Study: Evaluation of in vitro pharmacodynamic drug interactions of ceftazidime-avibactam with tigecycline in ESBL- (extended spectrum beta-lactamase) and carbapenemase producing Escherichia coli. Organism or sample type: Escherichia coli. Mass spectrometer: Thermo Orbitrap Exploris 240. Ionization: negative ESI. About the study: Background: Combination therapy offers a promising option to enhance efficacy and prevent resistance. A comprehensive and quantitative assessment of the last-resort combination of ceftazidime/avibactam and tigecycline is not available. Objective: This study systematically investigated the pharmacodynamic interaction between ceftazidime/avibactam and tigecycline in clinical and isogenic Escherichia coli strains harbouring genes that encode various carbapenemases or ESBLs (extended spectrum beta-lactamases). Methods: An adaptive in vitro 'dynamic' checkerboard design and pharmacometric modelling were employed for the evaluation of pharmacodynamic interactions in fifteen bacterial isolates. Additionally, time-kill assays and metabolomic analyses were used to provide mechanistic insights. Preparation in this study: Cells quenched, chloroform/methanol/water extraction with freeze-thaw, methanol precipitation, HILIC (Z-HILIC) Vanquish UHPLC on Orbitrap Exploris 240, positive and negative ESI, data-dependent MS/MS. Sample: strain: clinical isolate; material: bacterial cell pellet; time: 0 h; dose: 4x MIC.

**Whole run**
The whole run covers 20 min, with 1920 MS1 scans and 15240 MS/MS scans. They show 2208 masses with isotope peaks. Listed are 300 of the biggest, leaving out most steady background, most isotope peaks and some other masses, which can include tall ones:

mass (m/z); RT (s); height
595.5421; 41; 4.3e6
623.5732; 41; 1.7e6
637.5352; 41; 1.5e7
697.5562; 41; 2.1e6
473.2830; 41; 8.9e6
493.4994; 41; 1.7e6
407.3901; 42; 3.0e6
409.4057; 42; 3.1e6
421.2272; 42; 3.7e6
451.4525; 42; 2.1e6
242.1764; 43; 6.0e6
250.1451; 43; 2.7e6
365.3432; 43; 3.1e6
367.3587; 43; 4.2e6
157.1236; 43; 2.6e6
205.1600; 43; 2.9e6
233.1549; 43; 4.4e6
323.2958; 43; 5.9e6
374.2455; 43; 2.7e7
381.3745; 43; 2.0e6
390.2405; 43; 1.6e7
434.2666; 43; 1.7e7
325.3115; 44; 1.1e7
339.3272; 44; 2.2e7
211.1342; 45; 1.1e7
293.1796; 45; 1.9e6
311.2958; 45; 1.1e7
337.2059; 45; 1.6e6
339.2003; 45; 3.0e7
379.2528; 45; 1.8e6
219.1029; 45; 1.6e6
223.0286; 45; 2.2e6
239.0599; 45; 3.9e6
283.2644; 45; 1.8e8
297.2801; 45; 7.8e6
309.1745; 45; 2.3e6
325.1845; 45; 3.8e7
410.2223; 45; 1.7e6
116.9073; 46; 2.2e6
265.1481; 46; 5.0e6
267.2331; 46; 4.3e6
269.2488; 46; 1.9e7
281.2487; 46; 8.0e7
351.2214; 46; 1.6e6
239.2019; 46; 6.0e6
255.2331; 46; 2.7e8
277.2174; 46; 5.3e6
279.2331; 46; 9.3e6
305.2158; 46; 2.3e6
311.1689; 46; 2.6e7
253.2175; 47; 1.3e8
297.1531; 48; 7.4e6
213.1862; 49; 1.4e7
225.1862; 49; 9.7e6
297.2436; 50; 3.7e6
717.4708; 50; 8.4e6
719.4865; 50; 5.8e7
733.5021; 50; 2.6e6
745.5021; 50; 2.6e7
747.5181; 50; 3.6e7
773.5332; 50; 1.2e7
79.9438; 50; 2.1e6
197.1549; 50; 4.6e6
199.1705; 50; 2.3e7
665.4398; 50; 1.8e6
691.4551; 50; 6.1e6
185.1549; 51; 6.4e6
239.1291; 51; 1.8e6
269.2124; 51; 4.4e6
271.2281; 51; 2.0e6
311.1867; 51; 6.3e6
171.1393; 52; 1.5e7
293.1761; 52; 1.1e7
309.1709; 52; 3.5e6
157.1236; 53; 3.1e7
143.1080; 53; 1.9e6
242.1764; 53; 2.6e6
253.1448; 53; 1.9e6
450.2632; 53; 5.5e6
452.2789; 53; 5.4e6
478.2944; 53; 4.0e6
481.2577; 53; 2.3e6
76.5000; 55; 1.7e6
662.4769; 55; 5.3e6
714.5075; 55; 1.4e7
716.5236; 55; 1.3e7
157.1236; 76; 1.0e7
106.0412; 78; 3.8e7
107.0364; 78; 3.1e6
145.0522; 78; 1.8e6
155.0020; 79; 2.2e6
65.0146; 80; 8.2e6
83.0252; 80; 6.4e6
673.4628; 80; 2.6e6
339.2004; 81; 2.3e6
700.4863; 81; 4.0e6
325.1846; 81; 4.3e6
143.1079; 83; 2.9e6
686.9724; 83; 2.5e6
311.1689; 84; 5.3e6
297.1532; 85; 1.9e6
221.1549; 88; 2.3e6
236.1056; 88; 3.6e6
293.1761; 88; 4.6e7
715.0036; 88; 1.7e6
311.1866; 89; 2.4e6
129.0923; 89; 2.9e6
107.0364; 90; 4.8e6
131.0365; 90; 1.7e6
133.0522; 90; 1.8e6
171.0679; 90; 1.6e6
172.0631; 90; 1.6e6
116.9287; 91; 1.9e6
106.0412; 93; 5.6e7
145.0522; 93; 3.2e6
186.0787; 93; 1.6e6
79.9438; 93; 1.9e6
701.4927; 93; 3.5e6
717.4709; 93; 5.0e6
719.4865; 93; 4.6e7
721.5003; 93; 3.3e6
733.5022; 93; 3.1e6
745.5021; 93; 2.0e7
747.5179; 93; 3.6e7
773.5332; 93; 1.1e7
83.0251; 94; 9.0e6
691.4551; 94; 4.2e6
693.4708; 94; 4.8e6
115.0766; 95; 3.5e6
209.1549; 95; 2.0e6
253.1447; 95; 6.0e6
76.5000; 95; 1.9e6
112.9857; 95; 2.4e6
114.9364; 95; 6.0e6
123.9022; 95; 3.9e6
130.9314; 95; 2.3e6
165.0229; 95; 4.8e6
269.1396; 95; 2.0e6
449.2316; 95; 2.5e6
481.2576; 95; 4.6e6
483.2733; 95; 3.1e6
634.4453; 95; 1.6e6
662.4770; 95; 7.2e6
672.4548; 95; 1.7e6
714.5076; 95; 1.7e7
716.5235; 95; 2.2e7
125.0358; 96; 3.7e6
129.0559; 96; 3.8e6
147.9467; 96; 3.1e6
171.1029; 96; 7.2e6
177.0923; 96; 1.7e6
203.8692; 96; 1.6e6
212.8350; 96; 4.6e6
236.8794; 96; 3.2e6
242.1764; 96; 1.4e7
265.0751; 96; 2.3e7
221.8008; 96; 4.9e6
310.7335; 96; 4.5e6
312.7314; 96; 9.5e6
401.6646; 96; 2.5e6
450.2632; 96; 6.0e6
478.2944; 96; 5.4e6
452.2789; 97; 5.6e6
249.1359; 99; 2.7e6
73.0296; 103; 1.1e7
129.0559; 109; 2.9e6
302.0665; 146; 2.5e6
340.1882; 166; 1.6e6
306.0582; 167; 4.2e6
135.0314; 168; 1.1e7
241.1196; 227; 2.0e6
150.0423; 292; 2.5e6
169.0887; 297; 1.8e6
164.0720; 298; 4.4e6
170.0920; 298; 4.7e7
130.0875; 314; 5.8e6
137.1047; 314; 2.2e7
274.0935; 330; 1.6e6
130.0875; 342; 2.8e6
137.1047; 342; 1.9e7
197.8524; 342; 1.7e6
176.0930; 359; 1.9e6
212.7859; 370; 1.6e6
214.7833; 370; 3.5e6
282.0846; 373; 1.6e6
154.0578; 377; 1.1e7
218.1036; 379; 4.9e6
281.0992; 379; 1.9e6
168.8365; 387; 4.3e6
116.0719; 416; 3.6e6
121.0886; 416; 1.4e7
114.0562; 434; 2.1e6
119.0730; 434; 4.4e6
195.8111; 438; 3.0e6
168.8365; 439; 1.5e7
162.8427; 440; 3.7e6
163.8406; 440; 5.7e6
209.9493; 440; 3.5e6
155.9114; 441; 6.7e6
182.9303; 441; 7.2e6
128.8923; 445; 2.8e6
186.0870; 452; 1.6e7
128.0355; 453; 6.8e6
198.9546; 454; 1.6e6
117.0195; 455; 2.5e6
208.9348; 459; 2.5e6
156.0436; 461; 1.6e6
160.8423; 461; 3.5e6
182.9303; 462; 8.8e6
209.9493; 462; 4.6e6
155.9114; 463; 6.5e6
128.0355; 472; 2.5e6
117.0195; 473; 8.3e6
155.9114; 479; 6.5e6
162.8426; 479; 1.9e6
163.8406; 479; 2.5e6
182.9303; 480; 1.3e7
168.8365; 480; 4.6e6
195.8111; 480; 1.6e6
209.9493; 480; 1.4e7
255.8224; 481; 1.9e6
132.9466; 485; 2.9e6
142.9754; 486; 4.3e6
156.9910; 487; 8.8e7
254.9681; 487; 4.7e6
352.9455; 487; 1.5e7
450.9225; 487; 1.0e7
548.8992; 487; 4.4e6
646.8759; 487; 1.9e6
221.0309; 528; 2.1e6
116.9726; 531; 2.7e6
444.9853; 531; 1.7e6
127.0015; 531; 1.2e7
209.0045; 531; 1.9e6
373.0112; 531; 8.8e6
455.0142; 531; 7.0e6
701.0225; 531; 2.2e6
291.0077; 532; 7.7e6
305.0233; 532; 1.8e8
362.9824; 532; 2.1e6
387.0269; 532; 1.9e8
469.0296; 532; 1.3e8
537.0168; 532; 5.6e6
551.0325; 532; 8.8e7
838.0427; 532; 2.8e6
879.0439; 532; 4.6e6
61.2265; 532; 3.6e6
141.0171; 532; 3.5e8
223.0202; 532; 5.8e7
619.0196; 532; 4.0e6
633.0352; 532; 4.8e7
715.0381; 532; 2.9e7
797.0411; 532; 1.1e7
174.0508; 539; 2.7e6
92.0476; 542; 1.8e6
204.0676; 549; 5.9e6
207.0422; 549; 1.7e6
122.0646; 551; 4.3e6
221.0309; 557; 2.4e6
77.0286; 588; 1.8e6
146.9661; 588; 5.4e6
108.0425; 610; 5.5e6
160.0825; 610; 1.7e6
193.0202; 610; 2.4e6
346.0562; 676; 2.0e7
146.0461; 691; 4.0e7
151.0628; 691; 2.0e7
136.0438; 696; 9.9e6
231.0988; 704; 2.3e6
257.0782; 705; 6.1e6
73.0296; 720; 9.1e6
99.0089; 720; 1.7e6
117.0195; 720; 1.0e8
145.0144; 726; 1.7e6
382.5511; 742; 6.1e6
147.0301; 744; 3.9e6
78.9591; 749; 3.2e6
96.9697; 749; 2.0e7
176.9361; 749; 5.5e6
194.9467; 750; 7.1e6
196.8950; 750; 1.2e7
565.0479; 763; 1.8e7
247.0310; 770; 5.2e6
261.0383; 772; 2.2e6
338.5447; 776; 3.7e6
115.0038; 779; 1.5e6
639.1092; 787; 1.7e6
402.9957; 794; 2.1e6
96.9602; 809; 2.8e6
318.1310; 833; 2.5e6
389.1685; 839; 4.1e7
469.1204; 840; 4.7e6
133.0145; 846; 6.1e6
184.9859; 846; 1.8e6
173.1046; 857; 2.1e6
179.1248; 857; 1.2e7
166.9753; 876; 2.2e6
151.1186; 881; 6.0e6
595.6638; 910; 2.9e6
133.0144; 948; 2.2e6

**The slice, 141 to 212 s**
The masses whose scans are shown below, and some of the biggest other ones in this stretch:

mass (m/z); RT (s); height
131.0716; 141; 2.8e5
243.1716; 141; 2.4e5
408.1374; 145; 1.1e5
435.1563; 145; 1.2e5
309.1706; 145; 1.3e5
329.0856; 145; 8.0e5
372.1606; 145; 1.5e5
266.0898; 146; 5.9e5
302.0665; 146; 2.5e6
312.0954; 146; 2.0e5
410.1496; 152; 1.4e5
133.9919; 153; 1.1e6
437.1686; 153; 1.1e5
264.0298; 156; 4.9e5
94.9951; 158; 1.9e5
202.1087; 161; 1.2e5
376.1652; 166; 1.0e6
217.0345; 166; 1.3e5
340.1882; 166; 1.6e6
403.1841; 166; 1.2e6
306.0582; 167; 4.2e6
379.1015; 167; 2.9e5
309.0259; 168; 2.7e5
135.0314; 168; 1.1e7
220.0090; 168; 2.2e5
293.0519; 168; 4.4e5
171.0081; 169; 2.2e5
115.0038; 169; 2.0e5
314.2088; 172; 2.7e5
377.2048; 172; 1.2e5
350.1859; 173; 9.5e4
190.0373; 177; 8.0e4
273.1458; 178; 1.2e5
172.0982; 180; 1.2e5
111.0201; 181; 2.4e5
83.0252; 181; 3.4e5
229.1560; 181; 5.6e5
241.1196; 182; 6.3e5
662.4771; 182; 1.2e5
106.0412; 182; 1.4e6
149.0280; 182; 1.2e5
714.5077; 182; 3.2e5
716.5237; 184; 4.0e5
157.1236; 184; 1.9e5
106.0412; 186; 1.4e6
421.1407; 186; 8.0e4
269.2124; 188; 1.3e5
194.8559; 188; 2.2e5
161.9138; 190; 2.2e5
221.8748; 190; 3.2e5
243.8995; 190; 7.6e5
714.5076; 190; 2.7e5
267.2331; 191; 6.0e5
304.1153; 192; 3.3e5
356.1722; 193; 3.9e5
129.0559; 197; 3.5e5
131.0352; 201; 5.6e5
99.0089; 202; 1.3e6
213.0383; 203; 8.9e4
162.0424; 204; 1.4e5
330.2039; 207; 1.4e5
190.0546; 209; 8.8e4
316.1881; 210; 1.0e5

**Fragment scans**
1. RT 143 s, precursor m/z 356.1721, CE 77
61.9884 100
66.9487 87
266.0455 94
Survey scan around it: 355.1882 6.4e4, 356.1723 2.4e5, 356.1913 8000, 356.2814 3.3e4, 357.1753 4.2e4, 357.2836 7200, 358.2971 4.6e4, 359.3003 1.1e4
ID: Ion formula probably C17H26NO7-. This scan alone may not settle the call. Much of the strong signal is not assigned to this ion.

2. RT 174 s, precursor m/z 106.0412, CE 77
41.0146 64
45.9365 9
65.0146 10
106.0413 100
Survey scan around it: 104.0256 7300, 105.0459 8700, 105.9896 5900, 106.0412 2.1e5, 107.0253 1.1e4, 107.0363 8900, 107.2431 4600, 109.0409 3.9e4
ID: Ion C5H4N3-, likely [M-H]- of C5H5N3; structure open. (p = 0.90).
Annotated peaks:
- 65.0146 C3HN2-
- 106.0413 precursor

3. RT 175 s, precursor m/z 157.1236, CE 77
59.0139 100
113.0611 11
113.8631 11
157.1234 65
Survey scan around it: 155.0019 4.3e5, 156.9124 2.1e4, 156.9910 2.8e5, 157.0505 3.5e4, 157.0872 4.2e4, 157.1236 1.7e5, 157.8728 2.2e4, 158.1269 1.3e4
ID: Ion C9H17O2-, likely [M-H]- of C9H18O2; structure open. (p = 0.94).
Possible structures for C9H18O2 [M-H]- (probability):
- Heptyl acetate, CCCCCCCOC(C)=O 0.28
- not listed 0.72
Annotated peaks:
- 59.0139 C2H3O2-
- 113.0611 C6H9O2-
- 157.1234 precursor

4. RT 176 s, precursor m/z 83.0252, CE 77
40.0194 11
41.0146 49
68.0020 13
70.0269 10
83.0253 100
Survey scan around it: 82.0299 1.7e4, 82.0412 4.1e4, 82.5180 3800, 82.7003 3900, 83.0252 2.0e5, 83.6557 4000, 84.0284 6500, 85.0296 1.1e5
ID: Ion C3H3N2O-, likely [M-H]- of C3H4N2O; structure open. (p = 0.98).
Possible structures for C3H4N2O [M-H]- (probability):
- N-cyanoacetamide, CC(=O)NC#N 0.16
- not listed 0.84
Annotated peaks:
- 40.0194 C2H2N-
- 68.0020 C2N2O-•
- 83.0253 precursor

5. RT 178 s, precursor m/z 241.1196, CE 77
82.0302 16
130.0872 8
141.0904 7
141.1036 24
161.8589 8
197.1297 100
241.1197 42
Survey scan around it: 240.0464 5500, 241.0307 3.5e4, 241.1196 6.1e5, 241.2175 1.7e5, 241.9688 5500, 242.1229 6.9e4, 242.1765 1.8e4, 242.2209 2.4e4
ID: Ion C11H17N2O4-, likely [M-H]- of C11H18N2O4; structure open. (p = 0.98).
Possible structures for C11H18N2O4 [M-H]- (probability):
- Pyroglutamylleucine, CC(C)CC(NC(=O)C1CCC(=O)N1)C(=O)O 0.41
- PyroglutamylIsoleucine, CCC(C)C(NC(=O)C1CCC(=O)N1)C(=O)O 0.28
- 2-[(5-oxopyrrolidine-2-carbonyl)amino]hexanoic acid, CCCCC(NC(=O)C1CCC(=O)N1)C(=O)O 0.05
- not listed 0.26
Annotated peaks:
- 82.0302 C4H4NO-
- 130.0872 C6H12NO2-
- 141.1036 C7H13N2O-
- 197.1297 C10H17N2O2-
- 241.1197 precursor

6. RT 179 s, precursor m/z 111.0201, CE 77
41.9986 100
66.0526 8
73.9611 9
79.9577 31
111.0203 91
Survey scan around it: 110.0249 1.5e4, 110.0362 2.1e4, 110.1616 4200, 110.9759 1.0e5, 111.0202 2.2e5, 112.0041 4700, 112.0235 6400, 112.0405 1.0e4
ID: The ion is C4H3N2O2-. (p = 1.00).
Annotated peaks:
- 41.9986 CNO-
- 111.0203 precursor

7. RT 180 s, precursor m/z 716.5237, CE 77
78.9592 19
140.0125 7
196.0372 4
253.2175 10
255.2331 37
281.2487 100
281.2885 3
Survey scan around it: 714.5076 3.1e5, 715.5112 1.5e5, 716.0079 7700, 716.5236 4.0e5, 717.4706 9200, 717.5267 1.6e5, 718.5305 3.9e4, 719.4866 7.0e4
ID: phosphatidylethanolamine; PE 16:0_18:1; C39H76NO8P; [M-H]-.
Annotated peaks:
- 78.9592 O3P-
- 140.0125 C2H7NO4P-
- 253.2175 C16H29O2-
- 255.2331 C16H31O2-
- 281.2487 C18H33O2-

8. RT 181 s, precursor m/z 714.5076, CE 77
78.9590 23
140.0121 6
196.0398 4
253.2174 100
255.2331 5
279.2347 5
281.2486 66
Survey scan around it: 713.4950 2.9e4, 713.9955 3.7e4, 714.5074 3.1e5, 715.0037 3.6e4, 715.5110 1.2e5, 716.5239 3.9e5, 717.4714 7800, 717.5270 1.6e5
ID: Lipid: PE 16:1_18:1 (C39H74NO8P, [M-H]-). Double-bond positions are not determined.
Annotated peaks:
- 78.9590 O3P-
- 140.0121 C2H7NO4P-
- 253.2174 C16H29O2-
- 255.2331 C16H31O2-
- 281.2486 C18H33O2-

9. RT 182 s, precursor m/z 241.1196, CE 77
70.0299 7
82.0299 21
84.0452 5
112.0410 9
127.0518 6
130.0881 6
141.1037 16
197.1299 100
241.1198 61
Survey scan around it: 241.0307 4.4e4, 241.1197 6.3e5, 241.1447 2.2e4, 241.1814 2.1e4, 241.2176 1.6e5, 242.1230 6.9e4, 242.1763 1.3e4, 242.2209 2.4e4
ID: Ion C11H17N2O4-, likely [M-H]- of C11H18N2O4; structure open. (p = 1.00).
Possible structures for C11H18N2O4 [M-H]- (probability):
- Pyroglutamylleucine, CC(C)CC(NC(=O)C1CCC(=O)N1)C(=O)O 0.41
- PyroglutamylIsoleucine, CCC(C)C(NC(=O)C1CCC(=O)N1)C(=O)O 0.28
- 2-[(5-oxopyrrolidine-2-carbonyl)amino]hexanoic acid, CCCCC(NC(=O)C1CCC(=O)N1)C(=O)O 0.05
- not listed 0.26
Annotated peaks:
- 70.0299 C3H4NO-
- 82.0299 C4H4NO-
- 84.0452 C4H6NO-
- 112.0410 C5H6NO2-
- 127.0518 C5H7N2O2-
- 130.0881 C6H12NO2-
- 141.1037 C7H13N2O-
- 197.1299 C10H17N2O2-
- 241.1198 precursor

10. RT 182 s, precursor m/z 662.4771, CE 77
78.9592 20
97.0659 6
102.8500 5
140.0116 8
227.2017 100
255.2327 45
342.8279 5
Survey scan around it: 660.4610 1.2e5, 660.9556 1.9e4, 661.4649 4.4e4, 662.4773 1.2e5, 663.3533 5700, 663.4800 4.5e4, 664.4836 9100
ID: Lipid: PE 14:0_16:0 (C35H70NO8P, [M-H]-).
Annotated peaks:
- 78.9592 O3P-
- 97.0659 C6H9O-
- 140.0116 C2H7NO4P-
- 227.2017 C14H27O2-
- 255.2327 C16H31O2-

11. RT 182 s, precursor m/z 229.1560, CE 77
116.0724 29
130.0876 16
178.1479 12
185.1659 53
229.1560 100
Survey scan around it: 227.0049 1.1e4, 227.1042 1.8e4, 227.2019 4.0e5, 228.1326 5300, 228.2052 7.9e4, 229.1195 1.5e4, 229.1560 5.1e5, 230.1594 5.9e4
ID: Ion C11H21N2O3-, likely [M-H]- of C11H22N2O3; structure open. (p = 0.99).
Possible structures for C11H22N2O3 [M-H]- (probability):
- Valylleucine, CC(C)CC(NC(=O)C(N)C(C)C)C(=O)O 0.24
- ValylIsoleucine, CCC(C)C(NC(=O)C(N)C(C)C)C(=O)O 0.15
- Leucylvaline, CC(C)CC(N)C(=O)NC(C(=O)O)C(C)C 0.03
- not listed 0.58
Annotated peaks:
- 116.0724 C5H10NO2-
- 130.0876 C6H12NO2-
- 185.1659 C10H21N2O-
- 229.1560 precursor

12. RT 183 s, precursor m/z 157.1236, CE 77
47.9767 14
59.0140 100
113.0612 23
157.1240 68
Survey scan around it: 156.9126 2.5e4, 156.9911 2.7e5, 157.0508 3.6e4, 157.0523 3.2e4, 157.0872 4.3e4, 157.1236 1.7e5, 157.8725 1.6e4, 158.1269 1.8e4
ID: Ion C9H17O2-, likely [M-H]- of C9H18O2; structure open. (p = 0.94).
Possible structures for C9H18O2 [M-H]- (probability):
- Heptyl acetate, CCCCCCCOC(C)=O 0.28
- not listed 0.72
Annotated peaks:
- 59.0140 C2H3O2-
- 113.0612 C6H9O2-
- 157.1240 precursor

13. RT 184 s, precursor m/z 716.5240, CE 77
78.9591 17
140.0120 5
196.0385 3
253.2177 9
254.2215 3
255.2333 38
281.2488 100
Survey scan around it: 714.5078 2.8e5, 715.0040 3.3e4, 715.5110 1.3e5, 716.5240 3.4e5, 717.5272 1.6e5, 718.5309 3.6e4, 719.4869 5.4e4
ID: [M-H]- of PE 16:0_18:1, C39H76NO8P (rule-based lipid annotation).
Annotated peaks:
- 78.9591 O3P-
- 140.0120 C2H7NO4P-
- 253.2177 C16H29O2-
- 255.2333 C16H31O2-
- 281.2488 C18H33O2-

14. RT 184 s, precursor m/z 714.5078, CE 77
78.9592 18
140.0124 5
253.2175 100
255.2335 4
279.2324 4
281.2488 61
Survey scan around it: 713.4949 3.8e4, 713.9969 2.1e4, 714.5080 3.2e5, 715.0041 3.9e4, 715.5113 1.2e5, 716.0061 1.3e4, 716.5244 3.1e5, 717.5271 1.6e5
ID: The fragments point to phosphatidylethanolamine: PE 16:1_18:1, C39H74NO8P, [M-H]-.
Annotated peaks:
- 78.9592 O3P-
- 140.0124 C2H7NO4P-
- 253.2175 C16H29O2-
- 281.2488 C18H33O2-

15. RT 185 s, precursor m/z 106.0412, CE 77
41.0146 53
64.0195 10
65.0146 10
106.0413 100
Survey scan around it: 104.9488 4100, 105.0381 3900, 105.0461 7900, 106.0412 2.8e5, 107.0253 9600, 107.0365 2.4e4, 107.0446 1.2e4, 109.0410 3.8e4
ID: Ion C5H4N3-, likely [M-H]- of C5H5N3; structure open. (p = 0.90).
Possible structures for C5H5N3 [M-H]- (probability):
- 5-ethynyl-1H-imidazol-2-amine, C#Cc1cnc(N)[nH]1 0.11
- CC(CC#N)=NC#N (in silico) 0.04
- not listed 0.85
Annotated peaks:
- 64.0195 C4H2N-
- 65.0146 C3HN2-
- 106.0413 precursor

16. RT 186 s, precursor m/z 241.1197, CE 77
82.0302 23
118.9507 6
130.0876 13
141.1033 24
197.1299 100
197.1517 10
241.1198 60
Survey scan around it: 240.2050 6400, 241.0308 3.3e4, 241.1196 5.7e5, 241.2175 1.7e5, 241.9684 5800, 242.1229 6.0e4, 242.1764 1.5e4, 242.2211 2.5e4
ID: Ion C11H17N2O4-, likely [M-H]- of C11H18N2O4; structure open. (p = 0.98).
Possible structures for C11H18N2O4 [M-H]- (probability):
- Pyroglutamylleucine, CC(C)CC(NC(=O)C1CCC(=O)N1)C(=O)O 0.41
- PyroglutamylIsoleucine, CCC(C)C(NC(=O)C1CCC(=O)N1)C(=O)O 0.28
- 2-[(5-oxopyrrolidine-2-carbonyl)amino]hexanoic acid, CCCCC(NC(=O)C1CCC(=O)N1)C(=O)O 0.05
- not listed 0.26
Annotated peaks:
- 82.0302 C4H4NO-
- 130.0876 C6H12NO2-
- 141.1033 C7H13N2O-
- 197.1299 C10H17N2O2-
- 241.1198 precursor

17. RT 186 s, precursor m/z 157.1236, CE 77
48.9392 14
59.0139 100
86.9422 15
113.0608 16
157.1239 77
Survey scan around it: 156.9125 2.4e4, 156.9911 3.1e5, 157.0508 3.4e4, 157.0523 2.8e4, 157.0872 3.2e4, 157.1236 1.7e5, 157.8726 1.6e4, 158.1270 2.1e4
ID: Ion C9H17O2-, likely [M-H]- of C9H18O2; structure open. (p = 0.91).
Possible structures for C9H18O2 [M-H]- (probability):
- Heptyl acetate, CCCCCCCOC(C)=O 0.28
- not listed 0.72
Annotated peaks:
- 59.0139 C2H3O2-
- 113.0608 C6H9O2-
- 157.1239 precursor

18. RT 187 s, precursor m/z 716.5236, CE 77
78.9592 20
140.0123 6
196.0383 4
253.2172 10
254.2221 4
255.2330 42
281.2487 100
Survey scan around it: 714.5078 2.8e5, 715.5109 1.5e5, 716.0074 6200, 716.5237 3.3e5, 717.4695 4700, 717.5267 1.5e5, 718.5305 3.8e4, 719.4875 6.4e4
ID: Level 3: PE 16:0_18:1 | C39H76NO8P | [M-H]-. Double-bond positions are not determined.
Annotated peaks:
- 78.9592 O3P-
- 140.0123 C2H7NO4P-
- 196.0383 C5H11NO5P-
- 253.2172 C16H29O2-
- 255.2330 C16H31O2-
- 281.2487 C18H33O2-

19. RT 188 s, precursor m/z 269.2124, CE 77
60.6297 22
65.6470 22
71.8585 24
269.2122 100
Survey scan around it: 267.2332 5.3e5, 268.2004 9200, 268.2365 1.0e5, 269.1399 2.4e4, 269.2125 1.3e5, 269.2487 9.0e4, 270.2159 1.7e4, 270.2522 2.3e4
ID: The ion is C16H29O3-. Possibly formed in the source.

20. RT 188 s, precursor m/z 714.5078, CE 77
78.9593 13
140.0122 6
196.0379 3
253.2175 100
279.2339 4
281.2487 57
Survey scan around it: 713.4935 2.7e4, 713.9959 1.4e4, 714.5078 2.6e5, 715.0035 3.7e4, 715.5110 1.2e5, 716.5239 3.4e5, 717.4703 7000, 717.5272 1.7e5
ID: PE 16:1_18:1, C39H74NO8P, [M-H]-; phosphatidylethanolamine by its class-specific fragments.
Annotated peaks:
- 78.9593 O3P-
- 140.0122 C2H7NO4P-
- 253.2175 C16H29O2-
- 281.2487 C18H33O2-

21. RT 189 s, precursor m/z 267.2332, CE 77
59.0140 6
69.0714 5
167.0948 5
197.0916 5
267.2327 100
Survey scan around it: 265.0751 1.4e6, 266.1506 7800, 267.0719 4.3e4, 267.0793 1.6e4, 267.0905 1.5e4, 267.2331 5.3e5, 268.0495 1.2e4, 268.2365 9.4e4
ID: The ion is C17H31O2-. (p = 0.95).
Annotated peaks:
- 59.0140 C2H3O2-
- 69.0714 C5H9-
- 267.2327 precursor

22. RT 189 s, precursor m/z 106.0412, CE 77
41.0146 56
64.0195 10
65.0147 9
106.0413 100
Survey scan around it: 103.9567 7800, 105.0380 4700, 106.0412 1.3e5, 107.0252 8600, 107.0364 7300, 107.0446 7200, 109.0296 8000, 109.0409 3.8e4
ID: Ion C5H4N3-, likely [M-H]- of C5H5N3; structure open. (p = 0.90).
Possible structures for C5H5N3 [M-H]- (probability):
- 5-ethynyl-1H-imidazol-2-amine, C#Cc1cnc(N)[nH]1 0.11
- CC(CC#N)=NC#N (in silico) 0.04
- not listed 0.85
Annotated peaks:
- 64.0195 C4H2N-
- 65.0147 C3HN2-
- 106.0413 precursor

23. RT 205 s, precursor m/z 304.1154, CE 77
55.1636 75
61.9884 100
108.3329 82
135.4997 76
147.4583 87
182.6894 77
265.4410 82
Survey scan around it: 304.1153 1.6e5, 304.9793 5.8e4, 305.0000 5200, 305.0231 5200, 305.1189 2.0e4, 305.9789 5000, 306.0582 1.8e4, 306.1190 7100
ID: Ion formula probably C11H18N3O7-. This scan alone may not settle the call. Much of the strong signal is not assigned to this ion.

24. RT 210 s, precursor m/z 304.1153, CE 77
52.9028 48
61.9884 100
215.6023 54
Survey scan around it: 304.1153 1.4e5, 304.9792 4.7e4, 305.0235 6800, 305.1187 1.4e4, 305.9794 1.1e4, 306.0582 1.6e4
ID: Ion formula probably C11H18N3O7-. This scan alone may not settle the call. Much of the strong signal is not assigned to this ion.

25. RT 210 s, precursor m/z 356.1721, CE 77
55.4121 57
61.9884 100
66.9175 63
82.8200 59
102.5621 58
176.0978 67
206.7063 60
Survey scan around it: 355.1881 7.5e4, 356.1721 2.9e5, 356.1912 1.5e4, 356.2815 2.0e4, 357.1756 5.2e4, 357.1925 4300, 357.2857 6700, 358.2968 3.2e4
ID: Ion formula probably C17H26NO7-. Much of the strong signal is not assigned to this ion.

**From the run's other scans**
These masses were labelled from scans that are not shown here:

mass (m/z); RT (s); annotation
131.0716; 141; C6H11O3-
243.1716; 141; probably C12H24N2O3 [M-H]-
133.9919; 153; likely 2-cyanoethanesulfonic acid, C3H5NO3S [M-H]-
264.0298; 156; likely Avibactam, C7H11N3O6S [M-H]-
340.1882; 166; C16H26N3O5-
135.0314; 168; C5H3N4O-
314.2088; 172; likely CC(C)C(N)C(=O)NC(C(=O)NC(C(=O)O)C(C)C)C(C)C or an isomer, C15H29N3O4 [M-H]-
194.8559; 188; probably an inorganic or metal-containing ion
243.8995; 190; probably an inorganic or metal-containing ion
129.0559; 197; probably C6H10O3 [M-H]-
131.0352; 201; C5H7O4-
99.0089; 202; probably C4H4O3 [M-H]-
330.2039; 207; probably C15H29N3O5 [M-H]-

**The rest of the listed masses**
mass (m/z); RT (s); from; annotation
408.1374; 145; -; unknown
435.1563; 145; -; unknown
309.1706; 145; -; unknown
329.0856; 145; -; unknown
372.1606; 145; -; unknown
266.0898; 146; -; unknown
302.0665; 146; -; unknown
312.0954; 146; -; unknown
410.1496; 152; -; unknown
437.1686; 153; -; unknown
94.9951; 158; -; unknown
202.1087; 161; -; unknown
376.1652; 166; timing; probably [M+Cl]- of the molecule that gives 340.1882 (C16H27N3O5)
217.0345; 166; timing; probably [M-H+CH3COONa]- of the molecule that gives 135.0314 (C5H4N4O)
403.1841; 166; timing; probably [M+NO3]- of the molecule that gives 340.1882 (C16H27N3O5)
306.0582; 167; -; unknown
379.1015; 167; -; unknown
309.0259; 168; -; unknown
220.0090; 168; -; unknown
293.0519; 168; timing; probably [2M+Na-2H]- of the molecule that gives 135.0314 (C5H4N4O)
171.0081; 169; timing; probably [M+Cl]- of the molecule that gives 135.0314 (C5H4N4O)
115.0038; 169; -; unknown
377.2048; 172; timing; probably [M+NO3]- of the molecule that gives 314.2088 (likely CC(C)C(N)C(=O)NC(C(=O)NC(C(=O)O)C(C)C)C(C)C or an isomer)
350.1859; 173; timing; probably [M+Cl]- of the molecule that gives 314.2088 (likely CC(C)C(N)C(=O)NC(C(=O)NC(C(=O)O)C(C)C)C(C)C or an isomer)
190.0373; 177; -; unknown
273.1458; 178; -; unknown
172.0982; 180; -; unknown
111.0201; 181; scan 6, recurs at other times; C4H3N2O2- (perhaps background, or a peak's tail)
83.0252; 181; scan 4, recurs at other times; probably C3H4N2O [M-H]- (perhaps background, or a peak's tail)
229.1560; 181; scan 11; probably C11H22N2O3 [M-H]-
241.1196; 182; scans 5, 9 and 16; probably C11H18N2O4 [M-H]-
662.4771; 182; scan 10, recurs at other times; PE 14:0_16:0, C35H70NO8P [M-H]- (perhaps background, or a peak's tail)
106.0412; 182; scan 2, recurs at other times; probably C5H5N3 [M-H]- (perhaps background, or a peak's tail)
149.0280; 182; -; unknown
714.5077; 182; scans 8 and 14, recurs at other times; PE 16:1_18:1, C39H74NO8P [M-H]- (perhaps background, or a peak's tail)
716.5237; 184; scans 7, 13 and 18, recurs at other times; PE 16:0_18:1, C39H76NO8P [M-H]- (perhaps background, or a peak's tail)
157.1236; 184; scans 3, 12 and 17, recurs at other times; probably C9H18O2 [M-H]- (perhaps background, or a peak's tail)
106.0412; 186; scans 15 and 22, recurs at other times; probably C5H5N3 [M-H]- (perhaps background, or a peak's tail)
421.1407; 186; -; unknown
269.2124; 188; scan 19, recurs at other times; probably C16H29O3- (perhaps background, or a peak's tail)
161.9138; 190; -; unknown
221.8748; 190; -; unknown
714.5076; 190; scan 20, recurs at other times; PE 16:1_18:1, C39H74NO8P [M-H]- (perhaps background, or a peak's tail)
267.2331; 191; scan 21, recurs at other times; C17H31O2- (perhaps background, or a peak's tail)
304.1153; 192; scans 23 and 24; tentatively C11H18N3O7- (the spectrum may be mixed)
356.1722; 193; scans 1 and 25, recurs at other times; tentatively C17H26NO7- (the spectrum may be mixed) (perhaps background, or a peak's tail)
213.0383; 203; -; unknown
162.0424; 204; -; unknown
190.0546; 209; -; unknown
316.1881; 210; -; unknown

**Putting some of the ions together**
- At 166 s, 3 masses probably come from one molecule, C16H27N3O5: 340.1882 [M-H]-, 376.1652 [M+Cl]- and 403.1841 [M+NO3]-.
- At 168 s, 4 masses probably come from one molecule, C5H4N4O: 135.0314 [M-H]-, 171.0081 [M+Cl]-, 217.0345 [M-H+CH3COONa]- and 293.0519 [2M+Na-2H]-.
- At 172 s, 3 masses probably come from one molecule, likely CC(C)C(N)C(=O)NC(C(=O)NC(C(=O)O)C(C)C)C(C)C or an isomer (C15H29N3O4): 314.2088 [M-H]-, 350.1859 [M+Cl]- and 377.2048 [M+NO3]-.